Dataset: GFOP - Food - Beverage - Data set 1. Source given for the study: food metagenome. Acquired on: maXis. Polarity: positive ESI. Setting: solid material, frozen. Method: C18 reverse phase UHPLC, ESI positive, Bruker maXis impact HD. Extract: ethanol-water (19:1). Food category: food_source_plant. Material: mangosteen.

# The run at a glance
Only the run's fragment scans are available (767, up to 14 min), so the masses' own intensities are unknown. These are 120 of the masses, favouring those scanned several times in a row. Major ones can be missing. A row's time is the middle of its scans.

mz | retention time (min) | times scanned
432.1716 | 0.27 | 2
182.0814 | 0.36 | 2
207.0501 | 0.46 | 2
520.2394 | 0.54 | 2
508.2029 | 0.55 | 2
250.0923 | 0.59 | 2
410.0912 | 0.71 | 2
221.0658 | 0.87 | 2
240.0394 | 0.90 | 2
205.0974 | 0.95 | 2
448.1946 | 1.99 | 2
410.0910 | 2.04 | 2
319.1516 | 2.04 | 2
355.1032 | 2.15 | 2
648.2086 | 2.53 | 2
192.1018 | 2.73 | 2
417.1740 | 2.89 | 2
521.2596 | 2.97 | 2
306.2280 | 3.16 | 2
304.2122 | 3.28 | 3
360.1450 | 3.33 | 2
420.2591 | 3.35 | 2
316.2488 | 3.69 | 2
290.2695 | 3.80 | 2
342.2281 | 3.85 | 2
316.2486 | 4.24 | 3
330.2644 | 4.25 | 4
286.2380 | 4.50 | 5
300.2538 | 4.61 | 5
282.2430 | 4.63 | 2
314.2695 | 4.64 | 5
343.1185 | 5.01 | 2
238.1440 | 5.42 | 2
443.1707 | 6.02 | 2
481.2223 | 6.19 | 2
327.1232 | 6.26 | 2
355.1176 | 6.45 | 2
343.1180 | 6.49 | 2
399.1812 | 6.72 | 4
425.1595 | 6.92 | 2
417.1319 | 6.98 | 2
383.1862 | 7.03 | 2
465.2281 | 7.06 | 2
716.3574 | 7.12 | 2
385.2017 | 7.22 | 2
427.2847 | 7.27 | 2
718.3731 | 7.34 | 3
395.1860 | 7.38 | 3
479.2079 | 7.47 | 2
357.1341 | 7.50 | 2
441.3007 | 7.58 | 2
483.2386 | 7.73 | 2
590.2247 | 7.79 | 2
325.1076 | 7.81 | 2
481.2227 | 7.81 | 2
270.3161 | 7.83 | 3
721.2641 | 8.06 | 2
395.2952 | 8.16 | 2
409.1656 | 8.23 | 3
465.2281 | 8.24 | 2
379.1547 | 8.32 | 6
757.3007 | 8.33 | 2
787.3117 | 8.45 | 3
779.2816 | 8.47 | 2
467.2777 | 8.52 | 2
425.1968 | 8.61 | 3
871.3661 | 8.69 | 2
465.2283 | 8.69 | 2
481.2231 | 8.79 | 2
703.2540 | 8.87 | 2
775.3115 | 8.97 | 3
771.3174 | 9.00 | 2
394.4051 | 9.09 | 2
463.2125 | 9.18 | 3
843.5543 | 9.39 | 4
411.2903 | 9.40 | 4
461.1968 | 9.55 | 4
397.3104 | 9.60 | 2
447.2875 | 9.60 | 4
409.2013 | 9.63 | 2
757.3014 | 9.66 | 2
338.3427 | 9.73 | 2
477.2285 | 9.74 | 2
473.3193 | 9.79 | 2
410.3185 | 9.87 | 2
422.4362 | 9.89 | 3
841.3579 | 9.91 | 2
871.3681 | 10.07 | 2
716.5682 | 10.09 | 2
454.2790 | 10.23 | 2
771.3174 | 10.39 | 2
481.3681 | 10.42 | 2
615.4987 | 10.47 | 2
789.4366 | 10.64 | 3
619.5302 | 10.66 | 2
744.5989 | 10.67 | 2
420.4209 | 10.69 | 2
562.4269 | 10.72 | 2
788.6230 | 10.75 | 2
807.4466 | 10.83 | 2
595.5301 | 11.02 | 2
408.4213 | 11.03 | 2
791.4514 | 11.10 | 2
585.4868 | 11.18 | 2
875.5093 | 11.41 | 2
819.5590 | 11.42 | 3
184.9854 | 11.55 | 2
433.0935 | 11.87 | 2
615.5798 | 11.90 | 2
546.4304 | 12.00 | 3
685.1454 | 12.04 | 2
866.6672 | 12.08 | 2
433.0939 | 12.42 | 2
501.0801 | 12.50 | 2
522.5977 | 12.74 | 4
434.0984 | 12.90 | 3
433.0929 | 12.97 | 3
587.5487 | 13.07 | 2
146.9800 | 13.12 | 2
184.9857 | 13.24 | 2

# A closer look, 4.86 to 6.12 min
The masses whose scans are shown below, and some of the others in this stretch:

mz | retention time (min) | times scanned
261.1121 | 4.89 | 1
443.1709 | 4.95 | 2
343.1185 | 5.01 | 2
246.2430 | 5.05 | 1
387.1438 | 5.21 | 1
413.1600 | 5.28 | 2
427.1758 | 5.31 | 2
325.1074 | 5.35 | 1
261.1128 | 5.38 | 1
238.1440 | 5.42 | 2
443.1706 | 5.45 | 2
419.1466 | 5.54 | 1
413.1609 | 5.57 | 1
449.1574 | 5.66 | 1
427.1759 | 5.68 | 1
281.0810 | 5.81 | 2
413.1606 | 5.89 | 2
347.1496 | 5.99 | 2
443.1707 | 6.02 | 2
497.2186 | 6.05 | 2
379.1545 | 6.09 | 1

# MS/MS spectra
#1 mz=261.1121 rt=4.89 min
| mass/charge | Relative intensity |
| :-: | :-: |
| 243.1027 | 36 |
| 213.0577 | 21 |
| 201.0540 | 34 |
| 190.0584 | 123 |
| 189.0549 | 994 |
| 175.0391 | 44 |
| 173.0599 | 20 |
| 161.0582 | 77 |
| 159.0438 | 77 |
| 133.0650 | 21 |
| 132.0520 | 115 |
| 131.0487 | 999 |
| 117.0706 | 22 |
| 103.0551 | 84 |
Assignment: C15H17O4+; most likely C15H16O4 as [M+H]+. No structure assigned. Confidence 0.74. Class: Coumarins and derivatives.
Assigned peaks: 103.0551 = C8H7+; 131.0487 = C9H7O+; 159.0438 = C10H7O2+; 175.0391 = C10H7O3+ (loss of C5H10O); 189.0549 = C11H9O3+ (loss of C4H8O)
Candidates, with the chance of each: Meranzin, COc1ccc2ccc(=O)oc2c1CC(O)C(C)(C)O as [M+H-H2O]+ 0.13; Isomeranzin, COc1ccc2ccc(=O)oc2c1CC(=O)C(C)C as [M+H]+ 0.09; Meranzin, COc1ccc2ccc(=O)oc2c1CC1OC1(C)C as [M+H]+ 0.08; none of these 0.70

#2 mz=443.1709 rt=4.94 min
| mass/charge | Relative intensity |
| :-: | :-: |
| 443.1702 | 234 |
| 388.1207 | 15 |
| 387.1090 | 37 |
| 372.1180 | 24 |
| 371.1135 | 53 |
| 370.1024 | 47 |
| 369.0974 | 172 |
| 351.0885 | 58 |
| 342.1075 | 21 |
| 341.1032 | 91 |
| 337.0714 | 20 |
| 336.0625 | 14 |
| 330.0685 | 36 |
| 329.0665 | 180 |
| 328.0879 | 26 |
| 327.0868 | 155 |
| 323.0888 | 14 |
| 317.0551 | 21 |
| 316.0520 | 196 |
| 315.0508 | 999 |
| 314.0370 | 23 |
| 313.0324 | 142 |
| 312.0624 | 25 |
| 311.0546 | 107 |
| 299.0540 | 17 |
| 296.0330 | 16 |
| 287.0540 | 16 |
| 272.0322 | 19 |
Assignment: C24H27O8+; most likely C24H26O8 as [M+H]+. No structure assigned. Confidence 0.83.
Assigned peaks: 311.0546 = C17H11O6+; 315.0508 = C16H11O7+; 327.0868 = C18H15O6+; 329.0665 = C17H13O7+; 341.1032 = C19H17O6+; 369.0974 = C20H17O7+ (loss of C4H10O); 371.1135 = C20H19O7+ (loss of C4H8O); 443.1702 = C24H27O8+ precursor

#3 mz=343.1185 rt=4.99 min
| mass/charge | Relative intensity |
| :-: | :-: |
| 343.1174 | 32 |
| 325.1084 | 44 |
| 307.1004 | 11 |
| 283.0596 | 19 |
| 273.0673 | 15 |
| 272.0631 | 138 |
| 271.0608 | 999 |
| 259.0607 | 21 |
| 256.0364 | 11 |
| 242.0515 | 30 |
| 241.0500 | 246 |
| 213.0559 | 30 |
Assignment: The ion is C19H19O6+. Confidence 0.97. Class: Benzopyrans.
Assigned peaks: 241.0500 = C14H9O4+; 271.0608 = C15H11O5+ (loss of C4H8O); 325.1084 = C19H17O5+ (loss of H2O); 343.1174 = C19H19O6+ precursor

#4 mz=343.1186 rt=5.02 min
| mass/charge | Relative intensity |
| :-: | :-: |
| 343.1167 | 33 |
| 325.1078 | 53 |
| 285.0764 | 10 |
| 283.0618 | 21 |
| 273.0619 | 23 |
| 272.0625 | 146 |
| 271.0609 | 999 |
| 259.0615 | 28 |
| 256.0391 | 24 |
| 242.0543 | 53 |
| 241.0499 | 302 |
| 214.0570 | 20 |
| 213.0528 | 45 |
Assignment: The ion is C19H19O6+. Confidence 0.97. Class: Benzopyrans.
Assigned peaks: 241.0499 = C14H9O4+; 271.0609 = C15H11O5+ (loss of C4H8O); 325.1078 = C19H17O5+ (loss of H2O); 343.1167 = C19H19O6+ precursor

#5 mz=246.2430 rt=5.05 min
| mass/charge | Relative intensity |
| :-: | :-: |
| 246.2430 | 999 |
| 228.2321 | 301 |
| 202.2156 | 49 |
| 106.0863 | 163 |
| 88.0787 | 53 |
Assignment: The ion is C14H32NO2+. Confidence 1.00.
Assigned peaks: 202.2156 = C12H28NO+ (loss of C2H4O); 228.2321 = C14H30NO+ (loss of H2O); 246.2430 = C14H32NO2+ precursor

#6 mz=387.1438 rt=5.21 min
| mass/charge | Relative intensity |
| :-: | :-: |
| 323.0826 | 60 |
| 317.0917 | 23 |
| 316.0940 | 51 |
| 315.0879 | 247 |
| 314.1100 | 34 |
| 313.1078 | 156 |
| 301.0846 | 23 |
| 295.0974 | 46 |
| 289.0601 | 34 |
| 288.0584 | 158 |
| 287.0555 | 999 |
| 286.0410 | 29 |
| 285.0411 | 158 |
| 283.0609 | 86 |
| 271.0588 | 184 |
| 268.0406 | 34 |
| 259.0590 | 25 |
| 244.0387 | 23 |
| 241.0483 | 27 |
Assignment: Ion formula probably C21H23O7+. Confidence 0.61.
Assigned peaks: 283.0609 = C16H11O5+; 287.0555 = C15H11O6+; 295.0974 = C18H15O4+ (loss of C3H8O3); 313.1078 = C18H17O5+ (loss of C3H6O2)
Candidates for C21H22O7 [M+H]+, with the chance of each: (8,9,10-trimethoxy-6-oxobenzo[c]chromen-3-yl) pentanoate, CCCCC(=O)Oc1ccc2c(c1)oc(=O)c1cc(OC)c(OC)c(OC)c12 0.16; none of these 0.84

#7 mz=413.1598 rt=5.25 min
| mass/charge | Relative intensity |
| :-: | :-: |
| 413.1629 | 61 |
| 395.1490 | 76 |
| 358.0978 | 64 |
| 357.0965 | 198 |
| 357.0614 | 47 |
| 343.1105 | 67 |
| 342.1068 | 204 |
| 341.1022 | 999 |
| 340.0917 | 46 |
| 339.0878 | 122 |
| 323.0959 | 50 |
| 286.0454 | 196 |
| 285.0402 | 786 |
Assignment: The ion is C23H25O7+. Confidence 0.99. Class: Benzopyrans.
Assigned peaks: 285.0402 = C15H9O6+; 341.1022 = C19H17O6+ (loss of C4H8O); 357.0965 = C19H17O7+ (loss of C4H8); 395.1490 = C23H23O6+ (loss of H2O); 413.1629 = C23H25O7+ precursor

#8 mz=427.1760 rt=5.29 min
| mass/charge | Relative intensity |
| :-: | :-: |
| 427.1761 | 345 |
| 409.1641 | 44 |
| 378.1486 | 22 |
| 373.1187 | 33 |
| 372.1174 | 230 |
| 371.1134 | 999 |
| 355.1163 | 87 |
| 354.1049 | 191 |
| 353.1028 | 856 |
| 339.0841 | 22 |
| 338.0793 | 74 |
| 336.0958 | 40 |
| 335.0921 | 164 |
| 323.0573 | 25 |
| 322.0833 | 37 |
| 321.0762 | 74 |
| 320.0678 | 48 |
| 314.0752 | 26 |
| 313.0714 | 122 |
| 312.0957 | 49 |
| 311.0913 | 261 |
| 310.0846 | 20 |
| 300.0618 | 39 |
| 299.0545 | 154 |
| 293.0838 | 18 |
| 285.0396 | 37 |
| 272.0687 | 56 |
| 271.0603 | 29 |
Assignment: Level 3: related to the [M+H]+ ion of Cratoxyarborenone E, COc1c(O)cc2c(=O)c3c(O)cc(O)c(CC=C(C)C)c3oc2c1CC=C(C)C, with +O (+15.9949 Da). So [M+H]+ of C24H26O7. The formula is firmer than the structure.
Assigned peaks: 271.0603 = C15H11O5+; 285.0396 = C15H9O6+; 299.0545 = C16H11O6+; 311.0913 = C18H15O5+; 313.0714 = C17H13O6+; 353.1028 = C20H17O6+ (loss of C4H10O); 355.1163 = C20H19O6+ (loss of C4H8O); 371.1134 = C20H19O7+ (loss of C4H8); 427.1761 = C24H27O7+ precursor

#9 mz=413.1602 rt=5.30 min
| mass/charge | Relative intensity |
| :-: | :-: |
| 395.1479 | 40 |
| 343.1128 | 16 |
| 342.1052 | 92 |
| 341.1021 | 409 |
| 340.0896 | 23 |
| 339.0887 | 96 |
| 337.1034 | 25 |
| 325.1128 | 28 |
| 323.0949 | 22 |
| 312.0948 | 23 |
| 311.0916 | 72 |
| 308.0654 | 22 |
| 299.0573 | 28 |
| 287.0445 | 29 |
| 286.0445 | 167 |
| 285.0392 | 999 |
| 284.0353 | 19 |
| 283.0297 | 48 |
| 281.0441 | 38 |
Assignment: The ion is C23H25O7+. Confidence 0.99. Class: Benzopyrans.
Assigned peaks: 285.0392 = C15H9O6+; 311.0916 = C18H15O5+; 341.1021 = C19H17O6+ (loss of C4H8O); 395.1479 = C23H23O6+ (loss of H2O)

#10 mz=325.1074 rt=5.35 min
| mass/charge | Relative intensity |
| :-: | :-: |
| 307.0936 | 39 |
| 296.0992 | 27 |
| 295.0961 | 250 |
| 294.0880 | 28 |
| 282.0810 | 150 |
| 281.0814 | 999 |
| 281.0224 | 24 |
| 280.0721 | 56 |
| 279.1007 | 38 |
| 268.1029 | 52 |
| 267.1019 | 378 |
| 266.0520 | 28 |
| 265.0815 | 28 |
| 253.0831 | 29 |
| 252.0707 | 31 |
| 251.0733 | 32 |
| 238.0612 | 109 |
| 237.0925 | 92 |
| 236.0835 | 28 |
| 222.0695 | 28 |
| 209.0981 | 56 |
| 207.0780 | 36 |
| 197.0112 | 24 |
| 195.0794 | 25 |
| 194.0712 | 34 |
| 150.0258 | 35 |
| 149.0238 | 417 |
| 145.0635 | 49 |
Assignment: C19H17O5+; most likely C19H16O5 as [M+H]+. No structure assigned. Confidence 0.92. Class: 2-arylbenzofuran flavonoids.
Assigned peaks: 149.0238 = C8H5O3+; 267.1019 = C17H15O3+ (loss of C2H2O2); 281.0814 = C17H13O4+ (loss of C2H4O); 295.0961 = C18H15O4+ (loss of CH2O)
Candidates for C19H16O5 [M+H]+, with the chance of each: COc1cc(CCC=O)cc2cc(-c3ccc4c(c3)OCO4)oc12 0.14; none of these 0.86

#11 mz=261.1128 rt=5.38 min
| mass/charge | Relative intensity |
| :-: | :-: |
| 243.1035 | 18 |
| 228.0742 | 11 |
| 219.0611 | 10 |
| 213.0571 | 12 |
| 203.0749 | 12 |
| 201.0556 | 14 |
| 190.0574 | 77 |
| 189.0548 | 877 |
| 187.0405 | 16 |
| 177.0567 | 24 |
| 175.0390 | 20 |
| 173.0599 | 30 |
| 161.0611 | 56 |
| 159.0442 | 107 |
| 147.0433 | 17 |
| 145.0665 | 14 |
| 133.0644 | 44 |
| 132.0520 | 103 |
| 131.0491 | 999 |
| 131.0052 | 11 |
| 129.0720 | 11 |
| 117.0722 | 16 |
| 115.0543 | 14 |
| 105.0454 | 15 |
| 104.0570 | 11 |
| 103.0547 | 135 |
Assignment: C15H17O4+; most likely C15H16O4 as [M+H]+. No structure assigned. Confidence 0.74. Class: Coumarins and derivatives.
Assigned peaks: 103.0547 = C8H7+; 131.0491 = C9H7O+; 133.0644 = C9H9O+; 159.0442 = C10H7O2+; 189.0548 = C11H9O3+ (loss of C4H8O)
Candidates, with the chance of each: Meranzin, COc1ccc2ccc(=O)oc2c1CC(O)C(C)(C)O as [M+H-H2O]+ 0.13; Isomeranzin, COc1ccc2ccc(=O)oc2c1CC(=O)C(C)C as [M+H]+ 0.09; Meranzin, COc1ccc2ccc(=O)oc2c1CC1OC1(C)C as [M+H]+ 0.08; none of these 0.70

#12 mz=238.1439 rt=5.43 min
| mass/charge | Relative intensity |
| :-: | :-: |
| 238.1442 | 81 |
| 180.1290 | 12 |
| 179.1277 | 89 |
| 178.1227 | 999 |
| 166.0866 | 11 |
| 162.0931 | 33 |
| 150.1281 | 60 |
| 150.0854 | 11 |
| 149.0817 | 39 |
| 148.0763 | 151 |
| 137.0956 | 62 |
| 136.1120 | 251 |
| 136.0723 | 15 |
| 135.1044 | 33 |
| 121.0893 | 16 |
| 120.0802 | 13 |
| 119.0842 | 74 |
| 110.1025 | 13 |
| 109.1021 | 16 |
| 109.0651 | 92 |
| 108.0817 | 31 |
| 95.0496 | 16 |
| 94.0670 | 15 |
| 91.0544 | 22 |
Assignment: C13H20NO3+; most likely C13H19NO3 as [M+H]+. No structure assigned. Confidence 0.86.
Assigned peaks: 109.0651 = C7H9O+; 136.1120 = C9H14N+; 137.0956 = C9H13O+; 148.0763 = C9H10NO+ (loss of C4H10O2); 150.1281 = C10H16N+ (loss of C3H4O3); 178.1227 = C11H16NO+ (loss of C2H4O2); 238.1442 = C13H20NO3+ precursor

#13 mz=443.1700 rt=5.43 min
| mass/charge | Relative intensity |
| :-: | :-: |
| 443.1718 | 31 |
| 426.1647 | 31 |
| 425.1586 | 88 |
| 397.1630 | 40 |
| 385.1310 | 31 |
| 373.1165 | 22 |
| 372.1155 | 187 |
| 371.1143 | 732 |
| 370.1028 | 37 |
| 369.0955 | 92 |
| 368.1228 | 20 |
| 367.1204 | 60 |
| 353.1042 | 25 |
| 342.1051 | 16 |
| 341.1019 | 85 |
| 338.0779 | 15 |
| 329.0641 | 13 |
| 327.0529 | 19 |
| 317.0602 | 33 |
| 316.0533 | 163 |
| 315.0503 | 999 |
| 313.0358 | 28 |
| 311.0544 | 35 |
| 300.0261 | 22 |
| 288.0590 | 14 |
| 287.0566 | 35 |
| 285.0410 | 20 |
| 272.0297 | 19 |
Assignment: C24H27O8+; most likely C24H26O8 as [M+H]+. No structure assigned.

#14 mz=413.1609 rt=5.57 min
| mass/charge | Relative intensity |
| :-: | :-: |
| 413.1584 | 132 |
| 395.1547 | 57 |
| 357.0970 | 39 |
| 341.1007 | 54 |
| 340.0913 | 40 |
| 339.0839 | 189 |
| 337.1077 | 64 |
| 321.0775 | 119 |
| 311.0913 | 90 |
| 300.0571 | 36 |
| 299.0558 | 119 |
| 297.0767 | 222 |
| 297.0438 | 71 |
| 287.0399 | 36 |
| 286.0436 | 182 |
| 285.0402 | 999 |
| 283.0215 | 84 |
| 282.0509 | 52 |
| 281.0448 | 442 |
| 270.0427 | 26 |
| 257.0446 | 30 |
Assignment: C23H25O7+; most likely C23H24O7 as [M+H]+. No structure assigned. Confidence 0.94. Class: Benzopyrans.
Assigned peaks: 281.0448 = C16H9O5+; 285.0402 = C15H9O6+; 297.0767 = C17H13O5+; 299.0558 = C16H11O6+; 311.0913 = C18H15O5+; 337.1077 = C20H17O5+ (loss of C3H8O2); 341.1007 = C19H17O6+ (loss of C4H8O); 413.1584 = C23H25O7+ precursor
Candidates, with the chance of each: COC(C)=CCc1c(O)cc2oc3cc(O)c(O)c(CC=C(C)C)c3c(=O)c2c1O as [M+H]+ 0.34; CC(=CCc1c(O)cc2oc3cc(O)c(O)c(CCC(C)(C)O)c3c(=O)c2c1O)CO as [M+H-H2O]+ (in silico) 0.03; none of these 0.63

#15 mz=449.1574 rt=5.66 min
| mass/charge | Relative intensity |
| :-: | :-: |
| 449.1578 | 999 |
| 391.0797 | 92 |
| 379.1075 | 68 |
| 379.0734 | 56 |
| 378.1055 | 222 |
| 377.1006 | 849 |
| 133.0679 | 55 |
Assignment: Ion formula probably C24H26NaO7+. Confidence 0.78.
Assigned peaks: 391.0797 = C20H16NaO7+ (loss of C4H10); 449.1578 = C24H26NaO7+ precursor

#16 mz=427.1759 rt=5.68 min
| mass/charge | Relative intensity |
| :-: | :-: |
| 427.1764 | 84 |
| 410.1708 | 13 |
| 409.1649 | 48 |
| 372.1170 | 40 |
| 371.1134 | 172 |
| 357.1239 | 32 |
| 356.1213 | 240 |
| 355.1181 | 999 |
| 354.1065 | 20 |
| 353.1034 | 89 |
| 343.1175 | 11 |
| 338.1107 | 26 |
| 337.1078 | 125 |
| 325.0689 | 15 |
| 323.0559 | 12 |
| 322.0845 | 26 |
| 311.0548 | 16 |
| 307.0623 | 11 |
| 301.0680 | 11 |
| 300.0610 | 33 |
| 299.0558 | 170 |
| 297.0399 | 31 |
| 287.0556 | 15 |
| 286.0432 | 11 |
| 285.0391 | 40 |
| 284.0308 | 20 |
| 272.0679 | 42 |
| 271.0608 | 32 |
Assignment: The ion is C24H27O7+. Confidence 0.91. Class: Benzopyrans.
Assigned peaks: 285.0391 = C15H9O6+; 299.0558 = C16H11O6+; 337.1078 = C20H17O5+ (loss of C4H10O2); 353.1034 = C20H17O6+ (loss of C4H10O); 355.1181 = C20H19O6+ (loss of C4H8O); 371.1134 = C20H19O7+ (loss of C4H8); 409.1649 = C24H25O6+ (loss of H2O); 427.1764 = C24H27O7+ precursor

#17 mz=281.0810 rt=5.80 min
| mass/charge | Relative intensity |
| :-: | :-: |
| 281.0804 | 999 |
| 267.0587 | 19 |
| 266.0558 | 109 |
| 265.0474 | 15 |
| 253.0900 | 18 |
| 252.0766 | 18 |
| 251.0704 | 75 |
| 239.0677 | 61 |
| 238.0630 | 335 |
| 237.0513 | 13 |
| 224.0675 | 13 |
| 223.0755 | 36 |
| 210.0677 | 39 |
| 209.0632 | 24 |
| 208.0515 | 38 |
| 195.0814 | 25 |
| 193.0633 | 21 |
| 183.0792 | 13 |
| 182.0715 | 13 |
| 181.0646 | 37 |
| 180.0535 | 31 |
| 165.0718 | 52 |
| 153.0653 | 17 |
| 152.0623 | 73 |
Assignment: The ion is C17H13O4+. Confidence 0.98.
Assigned peaks: 152.0623 = C12H8+•; 181.0646 = C13H9O+; 195.0814 = C14H11O+ (loss of C3H2O3); 208.0515 = C14H8O2+•; 210.0677 = C14H10O2+•; 223.0755 = C15H11O2+ (loss of C2H2O2); 238.0630 = C15H10O3+•; 251.0704 = C16H11O3+ (loss of CH2O); 281.0804 = C17H13O4+ precursor

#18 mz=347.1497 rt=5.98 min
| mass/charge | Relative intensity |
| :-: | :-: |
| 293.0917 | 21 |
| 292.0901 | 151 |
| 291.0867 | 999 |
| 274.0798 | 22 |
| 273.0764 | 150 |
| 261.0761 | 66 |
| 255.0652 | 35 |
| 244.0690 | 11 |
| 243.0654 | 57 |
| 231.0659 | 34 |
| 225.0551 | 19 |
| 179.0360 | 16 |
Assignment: C19H23O6+; most likely C19H22O6 as [M+H]+. No structure assigned. Confidence 0.83.
Assigned peaks: 243.0654 = C14H11O4+; 261.0761 = C14H13O5+ (loss of C5H10O); 273.0764 = C15H13O5+ (loss of C4H10O); 291.0867 = C15H15O6+ (loss of C4H8)
Candidates for C19H22O6 [M+H]+, with the chance of each: COc1cc2oc3c(c(=O)c2c(O)c1CC=C(C)C)CC(O)C(O)C3 0.24; C=CC(C)(C)c1c(O)c(C=CC(=O)O)c(O)c2c1OC(C)(C)CC2=O 0.03; none of these 0.73

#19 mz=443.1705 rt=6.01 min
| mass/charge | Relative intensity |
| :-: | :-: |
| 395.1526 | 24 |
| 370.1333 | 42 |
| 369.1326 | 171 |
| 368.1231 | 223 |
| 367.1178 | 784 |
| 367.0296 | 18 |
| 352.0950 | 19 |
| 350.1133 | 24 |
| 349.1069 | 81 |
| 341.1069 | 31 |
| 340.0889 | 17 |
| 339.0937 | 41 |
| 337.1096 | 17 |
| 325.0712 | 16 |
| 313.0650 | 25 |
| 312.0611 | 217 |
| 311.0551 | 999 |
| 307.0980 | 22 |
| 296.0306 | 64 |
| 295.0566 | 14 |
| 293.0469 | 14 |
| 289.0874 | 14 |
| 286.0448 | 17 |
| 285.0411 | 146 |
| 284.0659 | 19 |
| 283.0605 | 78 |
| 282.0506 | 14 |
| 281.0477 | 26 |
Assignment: C24H27O8+; most likely C24H26O8 as [M+H]+. No structure assigned. Confidence 0.88. Class: Benzopyrans.
Assigned peaks: 283.0605 = C16H11O5+; 311.0551 = C17H11O6+; 349.1069 = C21H17O5+; 367.1178 = C21H19O6+ (loss of C3H8O2); 369.1326 = C21H21O6+ (loss of C3H6O2)
Candidates for C24H26O8 [M+H]+, with the chance of each: COc1c(O)cc2oc3cc4c(c(O)c3c(=O)c2c1CC=C(C)C)C(O)C(C(C)(C)O)O4 0.12; none of these 0.88

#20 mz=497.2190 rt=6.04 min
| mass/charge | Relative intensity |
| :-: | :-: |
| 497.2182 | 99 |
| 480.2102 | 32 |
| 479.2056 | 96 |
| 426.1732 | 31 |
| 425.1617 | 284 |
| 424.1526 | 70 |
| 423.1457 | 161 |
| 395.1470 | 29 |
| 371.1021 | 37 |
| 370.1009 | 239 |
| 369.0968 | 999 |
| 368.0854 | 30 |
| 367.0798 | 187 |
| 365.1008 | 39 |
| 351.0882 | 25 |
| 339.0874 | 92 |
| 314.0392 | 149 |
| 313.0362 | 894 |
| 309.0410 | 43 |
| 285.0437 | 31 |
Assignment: C22H26FN10O3+ fits the precursor's mass; [M+H]+ of C22H25FN10O3. Structure not assigned.
Assigned peaks: 367.0798 = C14H8FN10O2+; 369.0968 = C14H10FN10O2+; 423.1457 = C20H18FN7O3+•; 424.1526 = C20H19FN7O3+ (loss of C2H7N3); 425.1617 = C20H20FN7O3+•; 479.2056 = C22H24FN10O2+ (loss of H2O); 497.2182 = C22H26FN10O3+ precursor

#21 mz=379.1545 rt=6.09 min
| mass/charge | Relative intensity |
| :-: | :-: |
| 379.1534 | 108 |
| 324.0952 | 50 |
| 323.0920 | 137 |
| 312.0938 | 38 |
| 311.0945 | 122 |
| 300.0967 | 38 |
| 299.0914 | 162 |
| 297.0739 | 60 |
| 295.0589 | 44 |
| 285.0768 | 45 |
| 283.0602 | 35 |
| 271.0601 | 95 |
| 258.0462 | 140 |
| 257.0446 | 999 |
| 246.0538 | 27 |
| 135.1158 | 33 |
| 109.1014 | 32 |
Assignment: C23H23O5+; most likely C23H22O5 as [M+H]+. No structure assigned. Confidence 0.76. Class: Benzopyrans.
Assigned peaks: 257.0446 = C14H9O5+; 271.0601 = C15H11O5+; 285.0768 = C16H13O5+ (loss of C7H10); 295.0589 = C17H11O5+ (loss of C6H12); 299.0914 = C17H15O5+ (loss of C6H8); 323.0920 = C19H15O5+ (loss of C4H8); 379.1534 = C23H23O5+ precursor
Candidates for C23H22O5 [M+H]+, with the chance of each: CC(C)=CCCC1(C)C=Cc2c(cc(O)c3c(=O)c4cc(O)ccc4oc23)O1 0.07; CC(C)=CCCC1(C)C=Cc2c(cc(O)c3c(=O)c4cccc(O)c4oc23)O1 0.04; none of these 0.89

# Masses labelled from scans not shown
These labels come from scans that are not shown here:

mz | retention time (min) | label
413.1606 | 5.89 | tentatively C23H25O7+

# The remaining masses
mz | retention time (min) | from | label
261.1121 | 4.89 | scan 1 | probably C15H16O4 [M+H]+
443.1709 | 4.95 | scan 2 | probably C24H26O8 [M+H]+
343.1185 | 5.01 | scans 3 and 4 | C19H19O6+
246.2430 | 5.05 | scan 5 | C14H32NO2+
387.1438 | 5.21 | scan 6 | tentatively C21H23O7+
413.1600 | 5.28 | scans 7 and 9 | C23H25O7+
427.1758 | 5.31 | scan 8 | probably C24H26O7 [M+H]+
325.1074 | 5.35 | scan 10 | probably C19H16O5 [M+H]+
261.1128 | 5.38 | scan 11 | probably C15H16O4 [M+H]+
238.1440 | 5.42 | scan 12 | probably C13H19NO3 [M+H]+
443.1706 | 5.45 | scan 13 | probably C24H26O8 [M+H]+
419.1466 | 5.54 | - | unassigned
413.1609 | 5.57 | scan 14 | probably C23H24O7 [M+H]+
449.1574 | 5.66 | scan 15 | tentatively C24H26NaO7+
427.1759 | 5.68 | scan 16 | C24H27O7+
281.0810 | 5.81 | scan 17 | C17H13O4+
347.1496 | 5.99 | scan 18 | probably C19H22O6 [M+H]+
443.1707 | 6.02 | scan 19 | probably C24H26O8 [M+H]+
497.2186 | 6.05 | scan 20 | probably C22H25FN10O3 [M+H]+
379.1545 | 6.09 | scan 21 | probably C23H22O5 [M+H]+